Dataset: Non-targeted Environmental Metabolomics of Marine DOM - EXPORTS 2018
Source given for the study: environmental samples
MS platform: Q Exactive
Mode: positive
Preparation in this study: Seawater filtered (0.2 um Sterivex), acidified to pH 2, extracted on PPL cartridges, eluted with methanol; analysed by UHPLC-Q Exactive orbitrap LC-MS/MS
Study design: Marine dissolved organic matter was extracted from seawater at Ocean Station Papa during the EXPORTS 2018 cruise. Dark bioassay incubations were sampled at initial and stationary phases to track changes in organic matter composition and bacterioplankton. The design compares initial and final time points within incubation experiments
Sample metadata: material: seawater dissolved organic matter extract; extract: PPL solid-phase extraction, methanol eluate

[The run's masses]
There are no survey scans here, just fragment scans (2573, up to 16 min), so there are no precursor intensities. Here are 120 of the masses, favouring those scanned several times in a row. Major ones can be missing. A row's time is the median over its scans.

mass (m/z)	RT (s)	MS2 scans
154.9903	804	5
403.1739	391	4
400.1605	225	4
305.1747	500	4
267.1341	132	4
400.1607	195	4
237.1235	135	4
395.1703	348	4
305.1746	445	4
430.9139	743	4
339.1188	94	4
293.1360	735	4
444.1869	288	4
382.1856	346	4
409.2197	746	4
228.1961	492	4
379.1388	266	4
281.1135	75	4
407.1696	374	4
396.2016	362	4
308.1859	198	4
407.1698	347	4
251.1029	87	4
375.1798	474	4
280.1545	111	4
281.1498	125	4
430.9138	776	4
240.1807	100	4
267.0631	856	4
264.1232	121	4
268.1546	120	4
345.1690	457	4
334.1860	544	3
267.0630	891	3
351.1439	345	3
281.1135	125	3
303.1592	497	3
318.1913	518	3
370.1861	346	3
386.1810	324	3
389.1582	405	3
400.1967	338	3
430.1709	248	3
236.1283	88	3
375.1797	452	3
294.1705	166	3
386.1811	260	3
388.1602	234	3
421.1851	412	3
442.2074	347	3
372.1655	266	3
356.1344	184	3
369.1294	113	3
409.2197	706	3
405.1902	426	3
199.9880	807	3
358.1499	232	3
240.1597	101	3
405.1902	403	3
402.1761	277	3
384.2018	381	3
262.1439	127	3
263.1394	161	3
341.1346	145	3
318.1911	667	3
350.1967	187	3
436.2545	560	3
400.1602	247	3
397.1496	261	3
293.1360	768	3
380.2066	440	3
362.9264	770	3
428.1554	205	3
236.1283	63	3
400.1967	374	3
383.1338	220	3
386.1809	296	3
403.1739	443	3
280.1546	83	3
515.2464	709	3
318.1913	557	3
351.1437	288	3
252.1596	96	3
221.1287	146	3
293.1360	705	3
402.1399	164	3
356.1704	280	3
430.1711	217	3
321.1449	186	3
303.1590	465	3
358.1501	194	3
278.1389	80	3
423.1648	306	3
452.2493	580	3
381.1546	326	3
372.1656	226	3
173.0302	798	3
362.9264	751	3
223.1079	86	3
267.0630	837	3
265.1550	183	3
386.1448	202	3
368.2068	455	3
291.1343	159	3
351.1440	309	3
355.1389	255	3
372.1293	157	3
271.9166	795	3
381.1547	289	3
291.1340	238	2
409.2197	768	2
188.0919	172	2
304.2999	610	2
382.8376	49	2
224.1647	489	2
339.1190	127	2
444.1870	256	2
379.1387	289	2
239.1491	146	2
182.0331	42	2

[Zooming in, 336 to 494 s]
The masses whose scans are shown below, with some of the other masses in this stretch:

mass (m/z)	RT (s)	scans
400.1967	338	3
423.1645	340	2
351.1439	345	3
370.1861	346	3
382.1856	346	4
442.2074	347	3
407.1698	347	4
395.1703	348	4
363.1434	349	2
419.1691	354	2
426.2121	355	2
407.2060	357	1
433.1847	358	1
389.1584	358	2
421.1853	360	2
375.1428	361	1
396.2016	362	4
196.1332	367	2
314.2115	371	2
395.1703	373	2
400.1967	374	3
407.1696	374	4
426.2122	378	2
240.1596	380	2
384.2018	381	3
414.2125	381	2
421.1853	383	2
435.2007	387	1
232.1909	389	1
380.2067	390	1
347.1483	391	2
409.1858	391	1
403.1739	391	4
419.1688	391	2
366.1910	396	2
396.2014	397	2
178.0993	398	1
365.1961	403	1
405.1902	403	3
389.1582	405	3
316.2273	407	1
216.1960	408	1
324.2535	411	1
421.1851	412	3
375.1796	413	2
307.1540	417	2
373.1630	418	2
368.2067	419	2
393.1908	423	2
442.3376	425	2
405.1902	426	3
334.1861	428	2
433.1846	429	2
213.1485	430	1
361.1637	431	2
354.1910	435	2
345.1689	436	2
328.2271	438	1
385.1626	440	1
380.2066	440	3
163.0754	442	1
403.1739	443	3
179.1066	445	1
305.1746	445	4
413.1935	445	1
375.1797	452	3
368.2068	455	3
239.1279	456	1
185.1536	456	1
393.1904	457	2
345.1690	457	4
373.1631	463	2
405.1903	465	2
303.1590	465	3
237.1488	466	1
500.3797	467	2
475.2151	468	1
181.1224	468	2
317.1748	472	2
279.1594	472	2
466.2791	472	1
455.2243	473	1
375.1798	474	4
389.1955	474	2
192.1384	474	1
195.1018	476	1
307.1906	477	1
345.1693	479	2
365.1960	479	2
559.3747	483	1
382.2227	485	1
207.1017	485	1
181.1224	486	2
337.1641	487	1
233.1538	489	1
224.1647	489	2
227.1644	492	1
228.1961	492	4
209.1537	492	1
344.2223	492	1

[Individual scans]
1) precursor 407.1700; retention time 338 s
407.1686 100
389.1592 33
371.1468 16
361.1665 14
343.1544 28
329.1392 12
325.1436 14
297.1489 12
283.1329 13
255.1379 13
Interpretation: C21H27O8+; most likely C21H26O8 as [M+H]+. No structure assigned.
Peak assignments: m/z 255.1379 C17H19O2+ | m/z 283.1329 C18H19O3+ | m/z 297.1489 C19H21O3+ | m/z 325.1436 C20H21O4+ | m/z 329.1392 C19H21O5+ (loss of C2H6O3) | m/z 343.1544 C20H23O5+ (loss of CH2O2 + H2O) | m/z 389.1592 C21H25O7+ (loss of H2O) | m/z 407.1686 precursor

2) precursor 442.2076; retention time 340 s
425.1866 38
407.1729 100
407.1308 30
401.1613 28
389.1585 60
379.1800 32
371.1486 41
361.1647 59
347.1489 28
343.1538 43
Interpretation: C21H32NO9+; most likely C21H28O9 as [M+NH4]+. No structure assigned.
Peak assignments: m/z 343.1538 C20H23O5+ | m/z 347.1489 C19H23O6+ | m/z 361.1647 C20H25O6+ | m/z 371.1486 C21H23O6+

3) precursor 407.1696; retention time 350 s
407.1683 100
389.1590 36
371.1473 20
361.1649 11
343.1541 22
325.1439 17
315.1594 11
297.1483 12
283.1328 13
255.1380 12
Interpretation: Appears at about the same time as scan 2, and the two masses fit one molecule, C21H28O9, as [M+NH4]+ there and [M+H-H2O]+ here. So this ion is probably C21H27O8+.
Peak assignments: m/z 255.1380 C17H19O2+ | m/z 283.1328 C18H19O3+ | m/z 297.1483 C19H21O3+ | m/z 315.1594 C19H23O4+ (loss of C2H4O4) | m/z 325.1439 C20H21O4+ | m/z 343.1541 C20H23O5+ (loss of CH2O2 + H2O) | m/z 361.1649 C20H25O6+ (loss of CH2O2) | m/z 389.1590 C21H25O7+ (loss of H2O) | m/z 407.1683 precursor

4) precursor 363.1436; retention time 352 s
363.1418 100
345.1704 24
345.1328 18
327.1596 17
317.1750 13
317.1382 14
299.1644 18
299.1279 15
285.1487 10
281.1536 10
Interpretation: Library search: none. No formula scored well. Neutral losses: H2O to 345.1328, CH2O2 to 317.1382, CH2O2 + H2O to 299.1279.

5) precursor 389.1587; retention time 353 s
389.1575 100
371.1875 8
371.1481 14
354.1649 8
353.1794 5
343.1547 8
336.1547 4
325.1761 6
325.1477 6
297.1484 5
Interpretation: Best ion formula, uncertain: C21H25O7+. This ion alone may not settle the call.
Peak assignments: m/z 297.1484 C19H21O3+ (loss of C2H4O4) | m/z 343.1547 C20H23O5+ (loss of CH2O2) | m/z 371.1481 C21H23O6+ (loss of H2O) | m/z 389.1575 precursor

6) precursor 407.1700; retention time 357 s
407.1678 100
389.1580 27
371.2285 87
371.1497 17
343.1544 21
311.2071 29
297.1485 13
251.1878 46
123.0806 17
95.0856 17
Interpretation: This mass peaks at the same time as that of scan 2, and together they fit one molecule, C21H28O9, as [M+NH4]+ there and [M+H-H2O]+ here. Without that clue: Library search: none. No formula scored well. Neutral losses: 2 H2O to 371.1497, CH2O2 + H2O to 343.1544. Low-mass fragments fit 95.0856 C7H11+.

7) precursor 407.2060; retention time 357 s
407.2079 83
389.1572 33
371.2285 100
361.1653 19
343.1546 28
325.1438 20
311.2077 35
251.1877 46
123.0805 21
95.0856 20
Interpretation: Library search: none. No formula scored well. Neutral losses: HCl to 371.2285, C2H6O to 361.1653. Low-mass fragments fit 95.0856 C7H11+.

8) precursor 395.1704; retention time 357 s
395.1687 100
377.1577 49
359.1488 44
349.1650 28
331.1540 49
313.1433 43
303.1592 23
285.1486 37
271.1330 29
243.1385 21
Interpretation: C20H27O8+; most likely C20H26O8 as [M+H]+. No structure assigned.
Peak assignments: m/z 243.1385 C16H19O2+ | m/z 271.1330 C17H19O3+ | m/z 285.1486 C18H21O3+ | m/z 303.1592 C18H23O4+ (loss of C2H4O4) | m/z 313.1433 C19H21O4+ | m/z 331.1540 C19H23O5+ (loss of CH2O2 + H2O) | m/z 349.1650 C19H25O6+ (loss of CH2O2) | m/z 359.1488 C20H23O6+ (loss of 2 H2O) | m/z 395.1687 precursor

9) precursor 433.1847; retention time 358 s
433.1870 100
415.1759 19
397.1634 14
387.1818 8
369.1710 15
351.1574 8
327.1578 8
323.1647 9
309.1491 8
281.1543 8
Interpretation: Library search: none. No formula scored well. Neutral losses: 2 H2O to 397.1634.

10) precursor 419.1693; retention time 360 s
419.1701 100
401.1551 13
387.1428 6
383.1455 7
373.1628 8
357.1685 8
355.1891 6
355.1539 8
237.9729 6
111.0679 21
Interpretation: The ion is C22H27O8+. A better scan would help confirm this.

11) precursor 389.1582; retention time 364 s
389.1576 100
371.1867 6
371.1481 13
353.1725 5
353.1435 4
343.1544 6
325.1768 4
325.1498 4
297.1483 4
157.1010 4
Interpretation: Best ion formula, uncertain: C19H26NaO7+. A better scan would help confirm this.
Peak assignments: m/z 157.1010 C12H13+ | m/z 297.1483 C19H21O3+ | m/z 389.1576 precursor

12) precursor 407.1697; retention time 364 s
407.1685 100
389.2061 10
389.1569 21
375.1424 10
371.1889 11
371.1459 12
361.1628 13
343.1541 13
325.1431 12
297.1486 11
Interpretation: C21H27O8+; most likely C21H26O8 as [M+H]+. No structure assigned.
Peak assignments: m/z 297.1486 C19H21O3+ | m/z 325.1431 C20H21O4+ | m/z 343.1541 C20H23O5+ (loss of CH2O2 + H2O) | m/z 407.1685 precursor

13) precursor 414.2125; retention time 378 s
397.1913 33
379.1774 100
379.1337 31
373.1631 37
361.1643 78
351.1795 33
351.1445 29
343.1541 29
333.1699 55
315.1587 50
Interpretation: C20H32NO8+; most likely C20H28O8 as [M+NH4]+. No structure assigned.
Peak assignments: m/z 315.1587 C19H23O4+ | m/z 333.1699 C19H25O5+ | m/z 343.1541 C20H23O5+ | m/z 351.1445 C18H23O7+ | m/z 351.1795 C19H27O6+ (loss of CH5NO2) | m/z 361.1643 C20H25O6+ (loss of 2 H2O + NH3)

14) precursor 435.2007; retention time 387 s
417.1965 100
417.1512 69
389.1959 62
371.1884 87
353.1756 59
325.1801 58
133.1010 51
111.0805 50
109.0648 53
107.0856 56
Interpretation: C23H31O8+; most likely C23H30O8 as [M+H]+. No structure assigned.
Peak assignments: m/z 107.0856 C8H11+ | m/z 109.0648 C7H9O+ | m/z 111.0805 C7H11O+ | m/z 133.1010 C10H13+ | m/z 325.1801 C21H25O3+ | m/z 353.1756 C22H25O4+ | m/z 389.1959 C22H29O6+ (loss of CH2O2)

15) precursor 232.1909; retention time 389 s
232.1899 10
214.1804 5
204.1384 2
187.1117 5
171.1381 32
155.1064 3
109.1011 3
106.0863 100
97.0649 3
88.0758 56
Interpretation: The ion is C12H26NO3+. Likely class: Fatty Acyls.
Peak assignments: m/z 88.0758 C4H10NO+ | m/z 106.0863 C4H12NO2+ | m/z 171.1381 C10H19O2+ (loss of C2H7NO) | m/z 214.1804 C12H24NO2+ (loss of H2O) | m/z 232.1899 precursor

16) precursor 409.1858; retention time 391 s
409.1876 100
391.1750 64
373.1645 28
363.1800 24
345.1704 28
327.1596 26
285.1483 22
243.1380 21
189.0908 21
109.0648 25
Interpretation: C21H29O8+; most likely C21H28O8 as [M+H]+. No structure assigned.
Peak assignments: m/z 109.0648 C7H9O+ | m/z 189.0908 C12H13O2+ | m/z 243.1380 C16H19O2+ | m/z 285.1483 C18H21O3+ | m/z 327.1596 C20H23O4+ | m/z 345.1704 C20H25O5+ (loss of CH2O2 + H2O) | m/z 363.1800 C20H27O6+ (loss of CH2O2) | m/z 373.1645 C21H25O6+ (loss of 2 H2O) | m/z 391.1750 C21H27O7+ (loss of H2O) | m/z 409.1876 precursor

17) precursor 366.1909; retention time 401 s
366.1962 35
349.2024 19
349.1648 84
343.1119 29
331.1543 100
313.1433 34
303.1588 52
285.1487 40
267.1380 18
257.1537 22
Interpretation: C19H28NO6+; most likely C19H24O6 as [M+NH4]+. No structure assigned.
Peak assignments: m/z 257.1537 C17H21O2+ | m/z 267.1380 C18H19O2+ | m/z 285.1487 C18H21O3+ | m/z 303.1588 C18H23O4+ (loss of CH5NO2) | m/z 313.1433 C19H21O4+ (loss of 2 H2O + NH3) | m/z 331.1543 C19H23O5+ (loss of H2O + NH3) | m/z 349.1648 C19H25O6+ (loss of NH3)

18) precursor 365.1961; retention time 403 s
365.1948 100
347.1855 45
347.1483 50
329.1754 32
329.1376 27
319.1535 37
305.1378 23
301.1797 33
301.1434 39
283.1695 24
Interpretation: C20H29O6+; most likely C20H28O6 as [M+H]+. No structure assigned.
Peak assignments: m/z 283.1695 C19H23O2+ | m/z 301.1434 C18H21O4+ | m/z 301.1797 C19H25O3+ (loss of CH2O2 + H2O) | m/z 305.1378 C17H21O5+ (loss of C3H8O) | m/z 319.1535 C18H23O5+ (loss of C2H6O) | m/z 329.1754 C20H25O4+ (loss of 2 H2O) | m/z 347.1855 C20H27O5+ (loss of H2O) | m/z 365.1948 precursor

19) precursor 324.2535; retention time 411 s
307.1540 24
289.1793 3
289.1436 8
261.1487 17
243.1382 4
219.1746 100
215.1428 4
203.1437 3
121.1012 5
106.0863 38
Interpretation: [M+H]+ of C19H33NO3; a weak lead is 4-[[bis(2-hydroxyethyl)amino]methyl]-2,6-ditert-butylphenol, CC(C)(C)c1cc(CN(CCO)CCO)cc(C(C)(C)C)c1O or something close to it. Likely class: Benzene and substituted derivatives.
Structure candidates for C19H33NO3 [M+H]+, most likely first: 4-[[bis(2-hydroxyethyl)amino]methyl]-2,6-ditert-butylphenol, CC(C)(C)c1cc(CN(CCO)CCO)cc(C(C)(C)C)c1O: 0.23 | something else: 0.77
Peak assignments: m/z 106.0863 C4H12NO2+ | m/z 121.1012 C9H13+ | m/z 219.1746 C15H23O+

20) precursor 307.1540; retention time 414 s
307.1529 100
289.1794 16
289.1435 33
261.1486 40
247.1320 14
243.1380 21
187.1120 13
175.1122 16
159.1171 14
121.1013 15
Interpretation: The ion is C17H23O5+.
Peak assignments: m/z 121.1013 C9H13+ | m/z 159.1171 C12H15+ | m/z 175.1122 C12H15O+ | m/z 187.1120 C13H15O+ | m/z 243.1380 C16H19O2+ (loss of CH2O2 + H2O) | m/z 261.1486 C16H21O3+ (loss of CH2O2) | m/z 289.1435 C17H21O4+ (loss of H2O) | m/z 307.1529 precursor

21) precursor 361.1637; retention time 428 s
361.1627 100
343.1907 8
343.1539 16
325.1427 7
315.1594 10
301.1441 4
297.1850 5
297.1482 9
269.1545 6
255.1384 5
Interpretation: The ion is C20H25O6+. Possibly formed in the source.
Peak assignments: m/z 255.1384 C17H19O2+ | m/z 269.1545 C18H21O2+ (loss of C2H4O4) | m/z 297.1482 C19H21O3+ (loss of CH2O2 + H2O) | m/z 301.1441 C18H21O4+ (loss of C2H4O2) | m/z 315.1594 C19H23O4+ (loss of CH2O2) | m/z 325.1427 C20H21O4+ (loss of 2 H2O) | m/z 343.1539 C20H23O5+ (loss of H2O) | m/z 361.1627 precursor

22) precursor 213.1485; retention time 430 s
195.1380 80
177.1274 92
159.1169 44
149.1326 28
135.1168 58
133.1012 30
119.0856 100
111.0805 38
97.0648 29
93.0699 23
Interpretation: C12H21O3+; most likely C12H20O3 as [M+H]+. No structure assigned.
Peak assignments: m/z 93.0699 C7H9+ | m/z 97.0648 C6H9O+ | m/z 111.0805 C7H11O+ | m/z 119.0856 C9H11+ | m/z 133.1012 C10H13+ | m/z 135.1168 C10H15+ (loss of C2H6O3) | m/z 149.1326 C11H17+ (loss of CH2O2 + H2O) | m/z 159.1169 C12H15+ (loss of 3 H2O) | m/z 177.1274 C12H17O+ (loss of 2 H2O) | m/z 195.1380 C12H19O2+ (loss of H2O)

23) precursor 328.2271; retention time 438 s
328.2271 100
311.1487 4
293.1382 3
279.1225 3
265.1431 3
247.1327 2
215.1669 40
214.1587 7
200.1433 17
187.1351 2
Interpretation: The ion is C21H30NO2+.
Peak assignments: m/z 200.1433 C14H18N+ | m/z 214.1587 C15H20N+ | m/z 215.1669 C15H21N+• | m/z 328.2271 precursor

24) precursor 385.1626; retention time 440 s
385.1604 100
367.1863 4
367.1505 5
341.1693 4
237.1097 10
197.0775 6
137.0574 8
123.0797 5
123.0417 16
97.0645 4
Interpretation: C20H26NaO6+; most likely C20H26O6 as [M+Na]+. No structure assigned.
Structure candidates for C20H26O6 [M+Na]+, most likely first: Gibberellin A19, C=C1CC23CC1(O)CCC2C1(C=O)CCCC(C)(C(=O)O)C1C3C(=O)O: 0.08 | Nodosin, C=C1C(=O)C23CC1CC(O)C2C12COC(O)C1C(C)(C)CCC2OC3=O: 0.04 | something else: 0.88
Peak assignments: m/z 97.0645 C6H9O+ | m/z 123.0417 C5H8NaO2+ | m/z 137.0574 C6H10NaO2+ | m/z 237.1097 C11H18NaO4+ | m/z 385.1604 precursor

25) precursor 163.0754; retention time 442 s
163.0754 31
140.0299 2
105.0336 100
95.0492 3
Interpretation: The ion is C10H11O2+.
Peak assignments: m/z 105.0336 C7H5O+ (loss of C3H6O) | m/z 163.0754 precursor

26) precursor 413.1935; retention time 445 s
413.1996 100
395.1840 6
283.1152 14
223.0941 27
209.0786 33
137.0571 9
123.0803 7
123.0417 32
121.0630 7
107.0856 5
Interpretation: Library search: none. Candidate ion formulas, none certain: C22H30NaO6+ 0.56. Top candidate: [M+Na]+ of C22H30O6. Assuming C22H30NaO6+: peaks explained: 395.1840 C22H28NaO5+, 283.1152 C12H20NaO6+, 223.0941 C10H16NaO4+, 209.0786 C9H14NaO4+, 137.0571 C6H10NaO2+, 123.0417 C5H8NaO2+, 121.0630 C6H10NaO+, 107.0856 C8H11+. Neutral losses: H2O to 395.1840.

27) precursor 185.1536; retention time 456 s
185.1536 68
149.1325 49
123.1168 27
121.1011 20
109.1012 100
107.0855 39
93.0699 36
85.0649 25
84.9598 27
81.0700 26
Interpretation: C11H21O2+; most likely C11H20O2 as [M+H]+. No structure assigned.
Peak assignments: m/z 81.0700 C6H9+ | m/z 85.0649 C5H9O+ | m/z 93.0699 C7H9+ | m/z 107.0855 C8H11+ | m/z 109.1012 C8H13+ (loss of C3H8O2) | m/z 121.1011 C9H13+ | m/z 123.1168 C9H15+ (loss of C2H6O2) | m/z 149.1325 C11H17+ (loss of 2 H2O) | m/z 185.1536 precursor

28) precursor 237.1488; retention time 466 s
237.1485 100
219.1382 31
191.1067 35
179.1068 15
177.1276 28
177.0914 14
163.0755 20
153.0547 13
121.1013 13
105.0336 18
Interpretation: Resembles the [M+H]+ spectrum of Eremofortin B (CC(C)=C1CC2(C)C(=CC1=O)C1OC1C(O)C2C, m/z 249.1485); the precursor differs by -C. So [M+H]+ of C14H20O3. The link is tentative.
Peak assignments: m/z 121.1013 C9H13+ | m/z 163.0755 C10H11O2+ (loss of C4H10O) | m/z 177.0914 C11H13O2+ (loss of C3H8O) | m/z 177.1276 C12H17O+ (loss of C2H4O2) | m/z 179.1068 C11H15O2+ (loss of C3H6O) | m/z 191.1067 C12H15O2+ (loss of C2H6O) | m/z 219.1382 C14H19O2+ (loss of H2O) | m/z 237.1485 precursor

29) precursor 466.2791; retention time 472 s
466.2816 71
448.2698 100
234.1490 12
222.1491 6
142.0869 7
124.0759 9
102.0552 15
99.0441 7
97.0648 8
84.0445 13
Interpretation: The ion is C25H40NO7+.
Peak assignments: m/z 84.0445 C4H6NO+ | m/z 97.0648 C6H9O+ | m/z 99.0441 C5H7O2+ | m/z 102.0552 C4H8NO2+ | m/z 124.0759 C7H10NO+ | m/z 142.0869 C7H12NO2+ | m/z 222.1491 C13H20NO2+ | m/z 234.1490 C14H20NO2+ | m/z 448.2698 C25H38NO6+ (loss of H2O) | m/z 466.2816 precursor

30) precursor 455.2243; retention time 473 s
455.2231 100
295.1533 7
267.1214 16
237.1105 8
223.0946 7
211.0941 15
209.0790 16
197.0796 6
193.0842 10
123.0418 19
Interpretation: C21H36NaO9+; most likely C21H36O9 as [M+Na]+. No structure assigned. A better scan would help confirm this.
Peak assignments: m/z 123.0418 C5H8NaO2+ | m/z 193.0842 C9H14NaO3+ | m/z 209.0790 C9H14NaO4+ | m/z 211.0941 C9H16NaO4+ | m/z 223.0946 C10H16NaO4+ | m/z 237.1105 C11H18NaO4+ | m/z 267.1214 C12H20NaO5+ | m/z 295.1533 C16H23O5+ | m/z 455.2231 precursor

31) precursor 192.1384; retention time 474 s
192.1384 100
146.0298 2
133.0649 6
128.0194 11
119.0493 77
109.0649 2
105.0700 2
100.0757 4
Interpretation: The ion is C12H18NO+. Likely class: Benzene and substituted derivatives.
Peak assignments: m/z 100.0757 C5H10NO+ (loss of C7H8) | m/z 119.0493 C8H7O+ (loss of C4H11N) | m/z 133.0649 C9H9O+ (loss of C3H9N) | m/z 192.1384 precursor

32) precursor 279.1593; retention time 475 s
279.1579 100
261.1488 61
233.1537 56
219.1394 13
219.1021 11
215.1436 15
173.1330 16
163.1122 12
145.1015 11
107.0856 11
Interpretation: C16H23O4+; most likely C16H22O4 as [M+H]+. No structure assigned.
Peak assignments: m/z 107.0856 C8H11+ | m/z 145.1015 C11H13+ | m/z 163.1122 C11H15O+ | m/z 173.1330 C13H17+ | m/z 215.1436 C15H19O+ (loss of CH2O2 + H2O) | m/z 219.1021 C13H15O3+ (loss of C3H8O) | m/z 233.1537 C15H21O2+ (loss of CH2O2) | m/z 261.1488 C16H21O3+ (loss of H2O) | m/z 279.1579 precursor

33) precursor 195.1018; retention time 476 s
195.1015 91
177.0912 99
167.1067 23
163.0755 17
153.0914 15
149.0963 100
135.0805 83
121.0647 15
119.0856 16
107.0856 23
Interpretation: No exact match. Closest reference: Terrecyclic Acid, C=C1C(=O)CC2C3CCC(C(=O)O)C12CC3(C)C ([M+H]+ 249.1485), shifted by -54.0470 (-C4H6). That gives C11H14O3 ([M+H]+). The scaffold is a hypothesis.
Peak assignments: m/z 107.0856 C8H11+ (loss of C3H4O3) | m/z 119.0856 C9H11+ (loss of C2H4O3) | m/z 121.0647 C8H9O+ (loss of C3H6O2) | m/z 135.0805 C9H11O+ (loss of C2H4O2) | m/z 149.0963 C10H13O+ (loss of CH2O2) | m/z 153.0914 C9H13O2+ (loss of C2H2O) | m/z 167.1067 C10H15O2+ (loss of CO) | m/z 177.0912 C11H13O2+ (loss of H2O) | m/z 195.1015 precursor

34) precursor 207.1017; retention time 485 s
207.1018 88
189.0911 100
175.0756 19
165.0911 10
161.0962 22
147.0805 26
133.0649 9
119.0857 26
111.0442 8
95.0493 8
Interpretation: The ion is C12H15O3+.
Peak assignments: m/z 95.0493 C6H7O+ | m/z 111.0442 C6H7O2+ (loss of C6H8O) | m/z 119.0857 C9H11+ (loss of C3H4O3) | m/z 133.0649 C9H9O+ (loss of C3H6O2) | m/z 147.0805 C10H11O+ (loss of C2H4O2) | m/z 161.0962 C11H13O+ (loss of CH2O2) | m/z 165.0911 C10H13O2+ (loss of C2H2O) | m/z 175.0756 C11H11O2+ (loss of CH4O) | m/z 189.0911 C12H13O2+ (loss of H2O) | m/z 207.1018 precursor

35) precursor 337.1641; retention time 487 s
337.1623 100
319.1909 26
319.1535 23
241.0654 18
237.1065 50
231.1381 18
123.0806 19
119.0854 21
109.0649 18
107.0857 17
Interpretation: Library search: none. No formula scored well. Neutral losses: H2O to 319.1535. Low-mass fragments fit 119.0854 C9H11+, 109.0649 C7H9O+, 107.0857 C8H11+.

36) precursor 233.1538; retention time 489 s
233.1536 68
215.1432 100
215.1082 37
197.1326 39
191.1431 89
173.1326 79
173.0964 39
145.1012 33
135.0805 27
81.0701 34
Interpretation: The ion is C15H21O2+.
Peak assignments: m/z 81.0701 C6H9+ | m/z 135.0805 C9H11O+ (loss of C6H10O) | m/z 145.1012 C11H13+ (loss of C4H8O2) | m/z 173.0964 C12H13O+ (loss of C3H8O) | m/z 173.1326 C13H17+ (loss of C2H4O2) | m/z 191.1431 C13H19O+ (loss of C2H2O) | m/z 197.1326 C15H17+ (loss of 2 H2O) | m/z 215.1432 C15H19O+ (loss of H2O) | m/z 233.1536 precursor

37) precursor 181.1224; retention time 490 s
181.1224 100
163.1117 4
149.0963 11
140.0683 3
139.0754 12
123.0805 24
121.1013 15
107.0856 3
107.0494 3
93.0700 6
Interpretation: The ion is C11H17O2+.
Peak assignments: m/z 93.0700 C7H9+ (loss of C4H8O2) | m/z 107.0494 C7H7O+ (loss of C4H10O) | m/z 107.0856 C8H11+ (loss of C3H6O2) | m/z 121.1013 C9H13+ (loss of C2H4O2) | m/z 139.0754 C8H11O2+ (loss of C3H6) | m/z 149.0963 C10H13O+ (loss of CH4O) | m/z 163.1117 C11H15O+ (loss of H2O) | m/z 181.1224 precursor

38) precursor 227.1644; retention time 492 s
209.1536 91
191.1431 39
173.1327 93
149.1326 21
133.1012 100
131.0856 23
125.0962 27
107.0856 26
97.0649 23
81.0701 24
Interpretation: The ion is C13H23O3+.
Peak assignments: m/z 81.0701 C6H9+ | m/z 97.0649 C6H9O+ | m/z 107.0856 C8H11+ | m/z 125.0962 C8H13O+ | m/z 131.0856 C10H11+ | m/z 133.1012 C10H13+ | m/z 149.1326 C11H17+ (loss of C2H6O3) | m/z 173.1327 C13H17+ (loss of 3 H2O) | m/z 191.1431 C13H19O+ (loss of 2 H2O) | m/z 209.1536 C13H21O2+ (loss of H2O)

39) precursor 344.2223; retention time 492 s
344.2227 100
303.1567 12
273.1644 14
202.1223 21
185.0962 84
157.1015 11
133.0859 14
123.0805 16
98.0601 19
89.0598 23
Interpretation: The ion is C21H30NO3+.
Peak assignments: m/z 98.0601 C5H8NO+ | m/z 157.1015 C12H13+ | m/z 185.0962 C13H13O+ | m/z 202.1223 C13H16NO+ | m/z 273.1644 C21H21+ | m/z 344.2227 precursor

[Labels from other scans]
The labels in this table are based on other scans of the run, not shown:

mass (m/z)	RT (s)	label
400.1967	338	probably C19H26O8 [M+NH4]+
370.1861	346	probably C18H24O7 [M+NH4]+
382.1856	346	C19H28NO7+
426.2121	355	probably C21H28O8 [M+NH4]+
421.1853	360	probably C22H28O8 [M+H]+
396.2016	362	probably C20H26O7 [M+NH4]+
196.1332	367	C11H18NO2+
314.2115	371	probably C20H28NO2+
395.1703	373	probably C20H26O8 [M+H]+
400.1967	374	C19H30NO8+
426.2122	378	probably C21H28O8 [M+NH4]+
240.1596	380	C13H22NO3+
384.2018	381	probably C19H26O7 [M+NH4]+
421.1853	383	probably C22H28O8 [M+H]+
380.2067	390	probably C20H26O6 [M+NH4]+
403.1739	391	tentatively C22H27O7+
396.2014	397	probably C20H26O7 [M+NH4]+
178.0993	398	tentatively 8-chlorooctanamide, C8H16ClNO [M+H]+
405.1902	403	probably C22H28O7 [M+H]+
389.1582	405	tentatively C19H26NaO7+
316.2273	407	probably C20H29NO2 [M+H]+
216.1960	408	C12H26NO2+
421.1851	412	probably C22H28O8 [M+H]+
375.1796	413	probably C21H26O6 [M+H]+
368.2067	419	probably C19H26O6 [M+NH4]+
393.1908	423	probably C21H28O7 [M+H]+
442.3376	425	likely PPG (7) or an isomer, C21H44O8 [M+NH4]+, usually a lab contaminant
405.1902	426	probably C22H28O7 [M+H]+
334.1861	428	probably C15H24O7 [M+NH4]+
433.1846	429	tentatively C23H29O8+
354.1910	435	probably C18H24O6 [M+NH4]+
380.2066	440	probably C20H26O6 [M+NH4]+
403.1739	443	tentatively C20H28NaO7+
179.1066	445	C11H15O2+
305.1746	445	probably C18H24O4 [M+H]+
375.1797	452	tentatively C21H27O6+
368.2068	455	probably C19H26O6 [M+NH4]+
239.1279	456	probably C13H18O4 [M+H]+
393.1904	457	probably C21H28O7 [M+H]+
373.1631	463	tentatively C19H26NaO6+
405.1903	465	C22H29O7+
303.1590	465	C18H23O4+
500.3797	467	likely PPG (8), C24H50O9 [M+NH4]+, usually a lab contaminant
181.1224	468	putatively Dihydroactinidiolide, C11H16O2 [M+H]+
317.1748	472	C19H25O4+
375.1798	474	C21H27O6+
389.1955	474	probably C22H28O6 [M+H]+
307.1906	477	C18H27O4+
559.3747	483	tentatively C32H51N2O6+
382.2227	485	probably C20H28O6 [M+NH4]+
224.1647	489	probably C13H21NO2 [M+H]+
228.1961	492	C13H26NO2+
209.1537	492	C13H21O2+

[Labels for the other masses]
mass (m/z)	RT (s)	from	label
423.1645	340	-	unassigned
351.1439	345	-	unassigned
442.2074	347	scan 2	probably C21H28O9 [M+NH4]+
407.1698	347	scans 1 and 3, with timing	probably [M+H-H2O]+ of the molecule that gives 442.2074 (C21H28O9)
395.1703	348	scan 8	probably C20H26O8 [M+H]+
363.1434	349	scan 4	unassigned
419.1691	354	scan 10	probably C22H27O8+
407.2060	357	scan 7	unassigned
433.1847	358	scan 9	unassigned
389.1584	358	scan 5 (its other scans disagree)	tentatively C21H25O7+
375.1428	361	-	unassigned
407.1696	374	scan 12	probably C21H26O8 [M+H]+
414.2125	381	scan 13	probably C20H28O8 [M+NH4]+
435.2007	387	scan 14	probably C23H30O8 [M+H]+
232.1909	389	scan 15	C12H26NO3+
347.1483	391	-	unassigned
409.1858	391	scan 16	probably C21H28O8 [M+H]+
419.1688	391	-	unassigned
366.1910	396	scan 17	probably C19H24O6 [M+NH4]+
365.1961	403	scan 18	probably C20H28O6 [M+H]+
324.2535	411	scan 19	tentatively 4-[[bis(2-hydroxyethyl)amino]methyl]-2,6-ditert-butylphenol or an isomer, C19H33NO3 [M+H]+, usually a lab contaminant
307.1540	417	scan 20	C17H23O5+
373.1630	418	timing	probably [M+Na]+ of the molecule that gives 368.2067 (C19H26O6)
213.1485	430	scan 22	probably C12H20O3 [M+H]+
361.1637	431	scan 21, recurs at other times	C20H25O6+ (perhaps background, or a peak's tail)
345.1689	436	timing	probably [M+H-H2O]+ of the molecule that gives 380.2066 (C20H26O6)
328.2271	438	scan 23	C21H30NO2+
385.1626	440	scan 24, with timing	probably [M+Na]+ of the molecule that gives 380.2066 (C20H26O6)
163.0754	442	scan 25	C10H11O2+
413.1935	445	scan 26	unassigned
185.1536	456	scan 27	probably C11H20O2 [M+H]+
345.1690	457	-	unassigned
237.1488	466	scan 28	probably C14H20O3 [M+H]+
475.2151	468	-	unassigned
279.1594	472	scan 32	probably C16H22O4 [M+H]+
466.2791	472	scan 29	C25H40NO7+
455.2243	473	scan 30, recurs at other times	probably C21H36O9 [M+Na]+ (perhaps background, or a peak's tail)
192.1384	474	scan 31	C12H18NO+
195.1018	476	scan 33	probably C11H14O3 [M+H]+
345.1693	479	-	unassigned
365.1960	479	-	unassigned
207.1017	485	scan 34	C12H15O3+
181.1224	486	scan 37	C11H17O2+
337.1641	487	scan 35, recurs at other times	unassigned (perhaps background, or a peak's tail)
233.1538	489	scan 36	C15H21O2+
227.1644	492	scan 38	C13H23O3+
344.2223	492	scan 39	C21H30NO3+

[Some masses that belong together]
- At 347 s, 2 masses probably come from one molecule, C21H28O9: 442.2074 [M+NH4]+ and 407.1698 [M+H-H2O]+.
- At 419 s, 2 masses probably come from one molecule, C19H26O6: 368.2067 [M+NH4]+ and 373.1630 [M+Na]+.
- At 440 s, 3 masses probably come from one molecule, C20H26O6: 380.2066 [M+NH4]+, 385.1626 [M+Na]+ and 345.1689 [M+H-H2O]+.